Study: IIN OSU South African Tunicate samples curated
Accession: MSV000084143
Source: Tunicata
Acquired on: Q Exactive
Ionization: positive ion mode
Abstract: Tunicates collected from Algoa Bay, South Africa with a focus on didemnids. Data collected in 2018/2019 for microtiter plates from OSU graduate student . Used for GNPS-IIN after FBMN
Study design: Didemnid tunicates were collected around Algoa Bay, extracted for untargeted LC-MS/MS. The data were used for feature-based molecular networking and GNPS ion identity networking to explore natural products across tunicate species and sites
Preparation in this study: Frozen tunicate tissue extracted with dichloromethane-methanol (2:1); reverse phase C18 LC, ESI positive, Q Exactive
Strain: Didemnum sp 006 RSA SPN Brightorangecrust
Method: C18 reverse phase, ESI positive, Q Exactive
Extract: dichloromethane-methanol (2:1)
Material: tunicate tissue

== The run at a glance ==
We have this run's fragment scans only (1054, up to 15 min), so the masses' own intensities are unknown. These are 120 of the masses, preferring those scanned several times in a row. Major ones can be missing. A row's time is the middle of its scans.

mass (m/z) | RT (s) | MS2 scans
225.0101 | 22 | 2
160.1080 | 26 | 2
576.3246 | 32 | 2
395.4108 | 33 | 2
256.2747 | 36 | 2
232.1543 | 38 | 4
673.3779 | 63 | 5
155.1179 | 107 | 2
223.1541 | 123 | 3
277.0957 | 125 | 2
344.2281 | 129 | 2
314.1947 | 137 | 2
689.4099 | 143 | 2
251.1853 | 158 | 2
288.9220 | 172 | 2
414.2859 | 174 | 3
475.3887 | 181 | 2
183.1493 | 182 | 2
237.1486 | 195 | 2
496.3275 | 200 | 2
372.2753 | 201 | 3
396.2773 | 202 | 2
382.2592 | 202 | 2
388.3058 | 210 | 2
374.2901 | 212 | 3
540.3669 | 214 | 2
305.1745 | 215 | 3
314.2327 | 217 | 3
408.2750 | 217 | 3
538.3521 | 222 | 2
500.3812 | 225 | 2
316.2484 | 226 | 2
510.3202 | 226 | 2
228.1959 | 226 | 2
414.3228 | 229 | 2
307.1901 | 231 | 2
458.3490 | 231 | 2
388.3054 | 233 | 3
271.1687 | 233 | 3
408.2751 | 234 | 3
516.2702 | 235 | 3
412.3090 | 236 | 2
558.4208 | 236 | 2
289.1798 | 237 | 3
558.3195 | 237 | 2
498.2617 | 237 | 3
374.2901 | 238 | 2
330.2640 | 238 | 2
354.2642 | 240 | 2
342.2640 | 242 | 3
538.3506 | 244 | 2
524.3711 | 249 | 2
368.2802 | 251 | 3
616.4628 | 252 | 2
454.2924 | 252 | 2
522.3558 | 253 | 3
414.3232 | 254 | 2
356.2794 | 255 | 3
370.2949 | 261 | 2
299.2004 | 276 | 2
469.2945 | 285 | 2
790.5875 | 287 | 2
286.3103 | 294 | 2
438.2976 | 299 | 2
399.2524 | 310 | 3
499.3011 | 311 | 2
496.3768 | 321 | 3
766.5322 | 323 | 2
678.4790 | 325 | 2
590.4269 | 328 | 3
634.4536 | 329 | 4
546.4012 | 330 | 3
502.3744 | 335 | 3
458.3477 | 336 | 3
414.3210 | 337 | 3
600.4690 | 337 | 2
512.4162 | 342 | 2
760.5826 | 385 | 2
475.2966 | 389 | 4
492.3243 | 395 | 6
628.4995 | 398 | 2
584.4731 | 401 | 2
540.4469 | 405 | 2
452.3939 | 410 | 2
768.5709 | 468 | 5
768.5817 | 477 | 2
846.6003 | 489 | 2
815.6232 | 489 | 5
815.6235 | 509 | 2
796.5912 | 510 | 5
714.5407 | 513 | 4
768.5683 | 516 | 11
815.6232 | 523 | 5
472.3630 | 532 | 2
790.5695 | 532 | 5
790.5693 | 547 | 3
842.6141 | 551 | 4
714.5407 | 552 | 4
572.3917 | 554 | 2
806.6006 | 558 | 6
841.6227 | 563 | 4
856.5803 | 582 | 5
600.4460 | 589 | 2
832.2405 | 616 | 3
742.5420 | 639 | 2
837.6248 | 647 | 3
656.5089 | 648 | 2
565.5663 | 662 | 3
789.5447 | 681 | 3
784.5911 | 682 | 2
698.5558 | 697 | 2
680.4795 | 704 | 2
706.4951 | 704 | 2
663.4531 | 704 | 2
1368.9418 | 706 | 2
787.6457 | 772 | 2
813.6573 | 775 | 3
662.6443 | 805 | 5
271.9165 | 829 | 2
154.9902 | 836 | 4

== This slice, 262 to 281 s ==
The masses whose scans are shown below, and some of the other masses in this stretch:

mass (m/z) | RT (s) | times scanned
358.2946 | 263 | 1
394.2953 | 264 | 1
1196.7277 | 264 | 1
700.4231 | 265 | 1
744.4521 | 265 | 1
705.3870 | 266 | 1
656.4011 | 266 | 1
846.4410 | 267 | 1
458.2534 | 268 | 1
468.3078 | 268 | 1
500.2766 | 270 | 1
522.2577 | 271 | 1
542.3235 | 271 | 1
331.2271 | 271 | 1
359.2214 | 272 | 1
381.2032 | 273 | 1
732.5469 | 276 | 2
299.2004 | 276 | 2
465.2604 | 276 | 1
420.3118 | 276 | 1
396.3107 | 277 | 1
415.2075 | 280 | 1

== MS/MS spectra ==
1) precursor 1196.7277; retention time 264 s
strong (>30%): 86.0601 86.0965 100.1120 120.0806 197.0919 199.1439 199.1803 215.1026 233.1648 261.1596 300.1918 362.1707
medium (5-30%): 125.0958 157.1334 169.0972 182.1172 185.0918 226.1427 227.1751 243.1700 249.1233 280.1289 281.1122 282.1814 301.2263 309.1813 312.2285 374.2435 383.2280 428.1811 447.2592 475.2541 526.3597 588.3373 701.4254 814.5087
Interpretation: [M+H]+ of C60H97N11O14; a weak lead is Laxaphycin A, CC=C1NC(=O)C(CCO)NC(=O)CC(CCCCC)NC(=O)CNC(=O)C(CC(C)C)NC(=O)C(C(C)CC)NC(=O)C(C(C)CC)NC(=O)C(CC(C)C)NC(=O)C(Cc2ccccc2)NC(=O)C(CCO)NC(=O)C2CC(O)CN2C1=O or something close to it. Confidence 0.52.
Peaks:
- 374.2435 = C21H32N3O3+
- 312.2285 = C16H30N3O3+
- 301.2263 = C19H29N2O+
- 282.1814 = C14H24N3O3+
- 281.1122 = C13H17N2O5+
- 261.1596 = C15H21N2O2+
- 249.1233 = C13H17N2O3+
- 243.1700 = C12H23N2O3+
- 233.1648 = C14H21N2O+
- 227.1751 = C12H23N2O2+
- 226.1427 = C12H20NO3+
- 215.1026 = C9H15N2O4+
- 199.1803 = C11H23N2O+
- 199.1439 = C10H19N2O2+
- 197.0919 = C9H13N2O3+
- 185.0918 = C8H13N2O3+
- 182.1172 = C10H16NO2+
- 169.0972 = C8H13N2O2+
- 157.1334 = C8H17N2O+
- 125.0958 = C8H13O+
- 120.0806 = C8H10N+
- 100.1120 = C6H14N+
- 86.0965 = C5H12N+
- 86.0601 = C4H8NO+
Candidates for C60H97N11O14 [M+H]+, with the chance of each:
- Laxaphycin A, CC=C1NC(=O)C(CCO)NC(=O)CC(CCCCC)NC(=O)CNC(=O)C(CC(C)C)NC(=O)C(C(C)CC)NC(=O)C(C(C)CC)NC(=O)C(CC(C)C)NC(=O)C(Cc2ccccc2)NC(=O)C(CCO)NC(=O)C2CC(O)CN2C1=O: 0.26
- something else: 0.74

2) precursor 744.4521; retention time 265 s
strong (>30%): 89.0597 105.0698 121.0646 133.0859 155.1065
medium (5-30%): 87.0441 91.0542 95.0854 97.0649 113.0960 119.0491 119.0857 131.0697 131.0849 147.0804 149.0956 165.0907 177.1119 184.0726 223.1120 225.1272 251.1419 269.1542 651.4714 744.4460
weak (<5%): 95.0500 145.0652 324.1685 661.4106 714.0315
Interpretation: Ion C38H66NO13+, likely [M+NH4]+ of C38H62O13; structure open. Confidence 0.86.
Peaks:
- 744.4460 = C38H66NO13+ precursor
- 269.1542 = C18H21O2+
- 251.1419 = C18H19O+
- 225.1272 = C16H17O+
- 223.1120 = C16H15O+
- 177.1119 = C8H17O4+
- 165.0907 = C10H13O2+
- 155.1065 = C9H15O2+
- 149.0956 = C10H13O+
- 147.0804 = C10H11O+
- 145.0652 = C10H9O+
- 133.0859 = C6H13O3+
- 131.0849 = C10H11+
- 131.0697 = C6H11O3+
- 121.0646 = C8H9O+
- 119.0857 = C9H11+
- 119.0491 = C8H7O+
- 113.0960 = C7H13O+
- 105.0698 = C8H9+
- 97.0649 = C6H9O+
- 95.0854 = C7H11+
- 95.0500 = C6H7O+
- 91.0542 = C7H7+
- 89.0597 = C4H9O2+
- 87.0441 = C4H7O2+

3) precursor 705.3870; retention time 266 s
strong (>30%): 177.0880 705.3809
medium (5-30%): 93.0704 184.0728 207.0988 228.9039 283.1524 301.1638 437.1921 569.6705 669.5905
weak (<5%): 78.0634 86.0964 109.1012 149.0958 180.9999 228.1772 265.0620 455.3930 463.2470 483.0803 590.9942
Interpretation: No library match. Formula: undetermined. Small ions: 109.1012 C8H13+, 93.0704 C7H9+, 86.0964 C5H12N+.

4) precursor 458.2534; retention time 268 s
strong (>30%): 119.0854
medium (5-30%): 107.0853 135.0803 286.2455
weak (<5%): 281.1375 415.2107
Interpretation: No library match. Formula: undetermined. Small ions: 119.0854 C9H11+, 107.0853 C8H11+.

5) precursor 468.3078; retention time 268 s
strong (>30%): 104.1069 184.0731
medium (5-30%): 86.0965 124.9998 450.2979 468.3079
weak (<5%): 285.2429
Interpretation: Lipid: LPC 14:0 (C22H46NO7P, [M+H]+).
Peaks:
- 468.3079 = C22H47NO7P+ precursor
- 450.2979 = C22H45NO6P+ loss of H2O
- 184.0731 = C5H15NO4P+
- 124.9998 = C2H6O4P+
- 104.1069 = C5H14NO+
- 86.0965 = C5H12N+

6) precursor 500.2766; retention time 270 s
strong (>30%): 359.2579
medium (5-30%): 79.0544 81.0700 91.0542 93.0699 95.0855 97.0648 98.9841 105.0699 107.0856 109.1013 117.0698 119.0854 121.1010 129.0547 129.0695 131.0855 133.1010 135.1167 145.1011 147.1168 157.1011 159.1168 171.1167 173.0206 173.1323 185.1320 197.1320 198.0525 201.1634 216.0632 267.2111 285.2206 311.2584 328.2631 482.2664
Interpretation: [M+H]+ of LPE 20:5, C25H42NO7P (rule-based lipid annotation).
Peaks:
- 482.2664 = C25H41NO6P+ loss of H2O
- 359.2579 = C23H35O3+
- 328.2631 = C22H34NO+
- 311.2584 = C19H35O3+
- 285.2206 = C20H29O+
- 267.2111 = C20H27+
- 216.0632 = C5H15NO6P+
- 201.1634 = C15H21+
- 198.0525 = C5H13NO5P+
- 197.1320 = C15H17+
- 185.1320 = C14H17+
- 173.1323 = C13H17+
- 173.0206 = C3H10O6P+
- 171.1167 = C13H15+
- 159.1168 = C12H15+
- 157.1011 = C12H13+
- 147.1168 = C11H15+
- 145.1011 = C11H13+
- 135.1167 = C10H15+
- 133.1010 = C10H13+
- 131.0855 = C10H11+
- 129.0695 = C10H9+
- 129.0547 = C6H9O3+
- 121.1010 = C9H13+
- 119.0854 = C9H11+
- 117.0698 = C9H9+
- 109.1013 = C8H13+
- 107.0856 = C8H11+
- 105.0699 = C8H9+
- 98.9841 = H4O4P+
- 97.0648 = C6H9O+
- 95.0855 = C7H11+
- 93.0699 = C7H9+
- 91.0542 = C7H7+
- 81.0700 = C6H9+
- 79.0544 = C6H7+

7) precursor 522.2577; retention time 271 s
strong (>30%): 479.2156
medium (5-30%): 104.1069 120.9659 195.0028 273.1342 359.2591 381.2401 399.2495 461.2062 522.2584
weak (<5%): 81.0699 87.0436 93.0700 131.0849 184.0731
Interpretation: Elutes with scan 6, and the two masses fit one molecule, C25H42NO7P, as [M+H]+ there and [M+Na]+ here. Tentatively the lipid LPE 20:5 (C25H42NO7P, [M+Na]+). Confidence 0.59.
Peaks:
- 522.2584 = C25H42NNaO7P+ precursor
- 479.2156 = C23H37NaO7P+ loss of C2H5N
- 461.2062 = C23H35NaO6P+ loss of C2H7NO
- 359.2591 = C23H35O3+
- 195.0028 = C3H9NaO6P+
- 104.1069 = C5H14NO+

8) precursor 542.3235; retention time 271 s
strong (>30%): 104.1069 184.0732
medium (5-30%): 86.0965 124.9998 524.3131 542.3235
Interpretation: Fragments are those of a lysophosphatidylcholine. Mass fits LPC 20:5, C28H48NO7P, as [M+H]+.
Peaks:
- 542.3235 = C28H49NO7P+ precursor
- 524.3131 = C28H47NO6P+ loss of H2O
- 184.0732 = C5H15NO4P+
- 124.9998 = C2H6O4P+
- 104.1069 = C5H14NO+
- 86.0965 = C5H12N+

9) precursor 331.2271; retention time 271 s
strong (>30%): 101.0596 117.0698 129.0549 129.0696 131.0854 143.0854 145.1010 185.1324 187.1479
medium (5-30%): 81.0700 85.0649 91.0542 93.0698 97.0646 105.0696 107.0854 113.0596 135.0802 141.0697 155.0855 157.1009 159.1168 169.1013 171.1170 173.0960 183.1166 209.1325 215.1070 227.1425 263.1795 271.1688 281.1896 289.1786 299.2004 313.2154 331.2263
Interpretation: Ion formula C21H31O3+; adduct and structure open. Confidence 1.00.
Peaks:
- 331.2263 = C21H31O3+ precursor
- 313.2154 = C21H29O2+ loss of H2O
- 299.2004 = C20H27O2+ loss of CH4O
- 289.1786 = C18H25O3+ loss of C3H6
- 281.1896 = C20H25O+
- 271.1688 = C18H23O2+ loss of C3H8O
- 263.1795 = C20H23+
- 227.1425 = C16H19O+
- 215.1070 = C14H15O2+
- 187.1479 = C14H19+
- 185.1324 = C14H17+
- 183.1166 = C14H15+
- 173.0960 = C12H13O+
- 171.1170 = C13H15+
- 169.1013 = C13H13+
- 159.1168 = C12H15+
- 157.1009 = C12H13+
- 155.0855 = C12H11+
- 145.1010 = C11H13+
- 143.0854 = C11H11+
- 141.0697 = C11H9+
- 135.0802 = C9H11O+
- 131.0854 = C10H11+
- 129.0696 = C10H9+
- 129.0549 = C6H9O3+
- 117.0698 = C9H9+
- 113.0596 = C6H9O2+
- 107.0854 = C8H11+
- 105.0696 = C8H9+
- 101.0596 = C5H9O2+
- 97.0646 = C6H9O+
- 93.0698 = C7H9+
- 91.0542 = C7H7+
- 85.0649 = C5H9O+
- 81.0700 = C6H9+

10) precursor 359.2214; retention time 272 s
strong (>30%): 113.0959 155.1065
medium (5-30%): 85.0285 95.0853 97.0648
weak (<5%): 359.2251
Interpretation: Ion formula C22H31O4+; adduct and structure open. Confidence 0.96.
Peaks:
- 359.2251 = C22H31O4+ precursor
- 155.1065 = C9H15O2+
- 113.0959 = C7H13O+
- 97.0648 = C6H9O+
- 95.0853 = C7H11+
- 85.0285 = C4H5O2+

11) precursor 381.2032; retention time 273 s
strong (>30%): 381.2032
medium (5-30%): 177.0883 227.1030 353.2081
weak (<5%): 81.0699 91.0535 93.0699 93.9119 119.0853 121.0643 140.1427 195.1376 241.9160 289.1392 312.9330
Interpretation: Ion C22H30NaO4+, likely [M+Na]+ of C22H30O4; structure open. Confidence 0.90.
Peaks:
- 381.2032 = C22H30NaO4+ precursor
- 353.2081 = C21H30NaO3+ loss of CO
- 227.1030 = C13H16NaO2+
- 195.1376 = C12H19O2+
- 177.0883 = C9H14NaO2+
- 121.0643 = C8H9O+
- 119.0853 = C9H11+
- 93.0699 = C7H9+
- 91.0535 = C7H7+
- 81.0699 = C6H9+
Candidates for C22H30O4 [M+Na]+, with the chance of each:
- CC(C=CC=C(C)C(=O)CC12OC1(C)CC(O)CC2(C)C)=CC=CC=O (in silico): 0.19
- something else: 0.81

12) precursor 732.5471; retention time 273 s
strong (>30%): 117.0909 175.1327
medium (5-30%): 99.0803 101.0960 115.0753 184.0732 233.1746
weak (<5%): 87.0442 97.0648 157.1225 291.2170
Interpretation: Likely PPG (12), CC(O)COC(C)COC(C)COC(C)COC(C)COC(C)COC(C)COC(C)COC(C)COC(C)COC(C)COC(C)CO (C36H74O13, [M+NH4]+). Confidence 0.89. Likely class: Organooxygen compounds.
Peaks:
- 233.1746 = C12H25O4+
- 175.1327 = C9H19O3+
- 157.1225 = C9H17O2+
- 117.0909 = C6H13O2+
- 115.0753 = C6H11O2+
- 101.0960 = C6H13O+
- 99.0803 = C6H11O+
Candidates for C36H74O13 [M+NH4]+, with the chance of each:
- PPG (12), CC(O)COC(C)COC(C)COC(C)COC(C)COC(C)COC(C)COC(C)COC(C)COC(C)COC(C)COC(C)CO: 0.89
- something else: 0.11

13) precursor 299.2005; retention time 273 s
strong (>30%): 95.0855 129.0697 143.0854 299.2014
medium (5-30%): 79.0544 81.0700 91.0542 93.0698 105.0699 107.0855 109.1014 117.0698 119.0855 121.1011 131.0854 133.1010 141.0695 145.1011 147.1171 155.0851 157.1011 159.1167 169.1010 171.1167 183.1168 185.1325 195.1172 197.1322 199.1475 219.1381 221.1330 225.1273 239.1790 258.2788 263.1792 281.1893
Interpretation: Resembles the [M+H-H2O]+ spectrum of FA 20:5;O (m/z 301.2162); the precursor differs by -H2. Ion formula C20H27O2+. Treat the relationship as a lead only.
Peaks:
- 299.2014 = C20H27O2+ precursor
- 281.1893 = C20H25O+ loss of H2O
- 263.1792 = C20H23+ loss of 2 H2O
- 239.1790 = C18H23+ loss of C2H4O2
- 221.1330 = C17H17+
- 219.1381 = C14H19O2+ loss of C6H8
- 199.1475 = C15H19+
- 197.1322 = C15H17+
- 195.1172 = C15H15+
- 185.1325 = C14H17+
- 183.1168 = C14H15+
- 171.1167 = C13H15+
- 169.1010 = C13H13+
- 159.1167 = C12H15+
- 157.1011 = C12H13+
- 155.0851 = C12H11+
- 147.1171 = C11H15+
- 145.1011 = C11H13+
- 143.0854 = C11H11+
- 141.0695 = C11H9+
- 133.1010 = C10H13+
- 131.0854 = C10H11+
- 129.0697 = C10H9+
- 121.1011 = C9H13+
- 119.0855 = C9H11+
- 117.0698 = C9H9+
- 109.1014 = C8H13+
- 107.0855 = C8H11+
- 105.0699 = C8H9+
- 95.0855 = C7H11+
- 93.0698 = C7H9+
- 91.0542 = C7H7+
- 81.0700 = C6H9+
- 79.0544 = C6H7+

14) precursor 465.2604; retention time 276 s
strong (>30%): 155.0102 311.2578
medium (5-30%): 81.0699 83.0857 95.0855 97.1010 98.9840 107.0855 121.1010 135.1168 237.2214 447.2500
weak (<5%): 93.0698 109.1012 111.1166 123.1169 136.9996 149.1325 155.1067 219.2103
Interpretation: Ion formula probably C22H42O8P+. Confidence 0.81.
Peaks:
- 447.2500 = C22H40O7P+ loss of H2O
- 311.2578 = C19H35O3+
- 237.2214 = C16H29O+
- 219.2103 = C16H27+
- 155.0102 = C3H8O5P+
- 136.9996 = C3H6O4P+
- 135.1168 = C10H15+
- 123.1169 = C9H15+
- 121.1010 = C9H13+
- 107.0855 = C8H11+
- 98.9840 = H4O4P+
- 97.1010 = C7H13+
- 95.0855 = C7H11+
- 83.0857 = C6H11+
- 81.0699 = C6H9+

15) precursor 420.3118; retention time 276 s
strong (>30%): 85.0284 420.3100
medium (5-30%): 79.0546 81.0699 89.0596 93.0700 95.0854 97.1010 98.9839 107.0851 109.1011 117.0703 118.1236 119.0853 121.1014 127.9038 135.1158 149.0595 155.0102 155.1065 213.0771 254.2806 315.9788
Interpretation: Ion formula probably C25H42NO4+. Confidence 0.87. Likely class: Fatty Acyls.
Peaks:
- 420.3100 = C25H42NO4+ precursor
- 155.1065 = C9H15O2+
- 149.0595 = C9H9O2+
- 135.1158 = C10H15+
- 121.1014 = C9H13+
- 119.0853 = C9H11+
- 118.1236 = C6H16NO+
- 117.0703 = C9H9+
- 109.1011 = C8H13+
- 107.0851 = C8H11+
- 97.1010 = C7H13+
- 95.0854 = C7H11+
- 93.0700 = C7H9+
- 85.0284 = C4H5O2+
- 81.0699 = C6H9+
- 79.0546 = C6H7+

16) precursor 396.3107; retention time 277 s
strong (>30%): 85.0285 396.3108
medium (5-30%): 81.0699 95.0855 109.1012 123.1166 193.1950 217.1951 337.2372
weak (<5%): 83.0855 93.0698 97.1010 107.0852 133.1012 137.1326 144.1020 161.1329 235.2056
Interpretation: CAR 16:2, C23H41NO4, [M+H]+; acylcarnitine by its class-specific fragments. The chain is known only by its carbons and double bonds.
Peaks:
- 396.3108 = C23H42NO4+ precursor
- 337.2372 = C20H33O4+ loss of C3H9N
- 235.2056 = C16H27O+
- 217.1951 = C16H25+
- 193.1950 = C14H25+
- 123.1166 = C9H15+
- 109.1012 = C8H13+
- 95.0855 = C7H11+
- 85.0285 = C4H5O2+
- 81.0699 = C6H9+

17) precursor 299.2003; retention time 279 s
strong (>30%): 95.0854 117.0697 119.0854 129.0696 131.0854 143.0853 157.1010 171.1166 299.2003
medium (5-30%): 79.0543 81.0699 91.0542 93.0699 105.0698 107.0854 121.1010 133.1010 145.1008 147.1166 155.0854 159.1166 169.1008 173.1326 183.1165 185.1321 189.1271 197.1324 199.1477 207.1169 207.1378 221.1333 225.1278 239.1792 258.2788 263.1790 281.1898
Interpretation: Ion formula C20H27O2+; adduct and structure open. Confidence 1.00.
Peaks:
- 299.2003 = C20H27O2+ precursor
- 281.1898 = C20H25O+ loss of H2O
- 263.1790 = C20H23+ loss of 2 H2O
- 239.1792 = C18H23+ loss of C2H4O2
- 225.1278 = C16H17O+ loss of C4H10O
- 221.1333 = C17H17+
- 207.1378 = C13H19O2+ loss of C7H8
- 199.1477 = C15H19+
- 197.1324 = C15H17+
- 189.1271 = C13H17O+
- 185.1321 = C14H17+
- 183.1165 = C14H15+
- 173.1326 = C13H17+
- 171.1166 = C13H15+
- 169.1008 = C13H13+
- 159.1166 = C12H15+
- 157.1010 = C12H13+
- 155.0854 = C12H11+
- 147.1166 = C11H15+
- 145.1008 = C11H13+
- 143.0853 = C11H11+
- 133.1010 = C10H13+
- 131.0854 = C10H11+
- 129.0696 = C10H9+
- 121.1010 = C9H13+
- 119.0854 = C9H11+
- 117.0697 = C9H9+
- 107.0854 = C8H11+
- 105.0698 = C8H9+
- 95.0854 = C7H11+
- 93.0699 = C7H9+
- 91.0542 = C7H7+
- 81.0699 = C6H9+
- 79.0543 = C6H7+

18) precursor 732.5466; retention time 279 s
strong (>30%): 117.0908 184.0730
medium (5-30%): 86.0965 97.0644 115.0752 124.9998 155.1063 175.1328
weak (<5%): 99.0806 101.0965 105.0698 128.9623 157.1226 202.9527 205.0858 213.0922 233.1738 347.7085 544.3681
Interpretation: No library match. Ranked ion formulas (unconfirmed): C40H80NO6P2+ 0.55. Assuming C40H80NO6P2+: fragment formulas: 544.3681 C29H56NO4P2+, 205.0858 C12H13O3+, 175.1328 C9H19O3+, 155.1063 C9H15O2+, 117.0908 C6H13O2+, 115.0752 C6H11O2+, 105.0698 C8H9+, 99.0806 C6H11O+, 97.0644 C6H9O+, 86.0965 C5H12N+.

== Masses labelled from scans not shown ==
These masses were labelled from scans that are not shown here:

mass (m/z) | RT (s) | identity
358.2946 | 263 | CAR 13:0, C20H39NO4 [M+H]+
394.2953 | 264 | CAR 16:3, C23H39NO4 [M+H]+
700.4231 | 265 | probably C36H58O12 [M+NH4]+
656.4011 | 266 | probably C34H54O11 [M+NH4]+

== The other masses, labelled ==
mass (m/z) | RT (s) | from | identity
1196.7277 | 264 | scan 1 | tentatively Laxaphycin A or an isomer, C60H97N11O14 [M+H]+
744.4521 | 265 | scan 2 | probably C38H62O13 [M+NH4]+
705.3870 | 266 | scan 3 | unknown
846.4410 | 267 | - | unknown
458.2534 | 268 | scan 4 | unknown
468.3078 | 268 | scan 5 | LPC 14:0, C22H46NO7P [M+H]+
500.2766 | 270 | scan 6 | LPE 20:5, C25H42NO7P [M+H]+
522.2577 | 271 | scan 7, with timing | probably [M+Na]+ of the molecule that gives 500.2766 (LPE 20:5)
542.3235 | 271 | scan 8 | LPC 20:5, C28H48NO7P [M+H]+
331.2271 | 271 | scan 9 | C21H31O3+
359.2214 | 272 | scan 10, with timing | probably [M+H]+ of the molecule that gives 381.2032 (C22H30O4)
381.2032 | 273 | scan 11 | probably C22H30O4 [M+Na]+
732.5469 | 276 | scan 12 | likely PPG (12), C36H74O13 [M+NH4]+, usually a lab contaminant
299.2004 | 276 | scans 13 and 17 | C20H27O2+
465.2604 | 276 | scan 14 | tentatively C22H42O8P+
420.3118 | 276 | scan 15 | tentatively C25H42NO4+
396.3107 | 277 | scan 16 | CAR 16:2, C23H41NO4 [M+H]+
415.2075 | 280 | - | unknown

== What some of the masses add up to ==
- At 270 s, 2 masses probably come from one molecule, LPE 20:5 (C25H42NO7P): 500.2766 [M+H]+ and 522.2577 [M+Na]+.
- At 273 s, 2 masses probably come from one molecule, C22H30O4: 381.2032 [M+Na]+ and 359.2214 [M+H]+.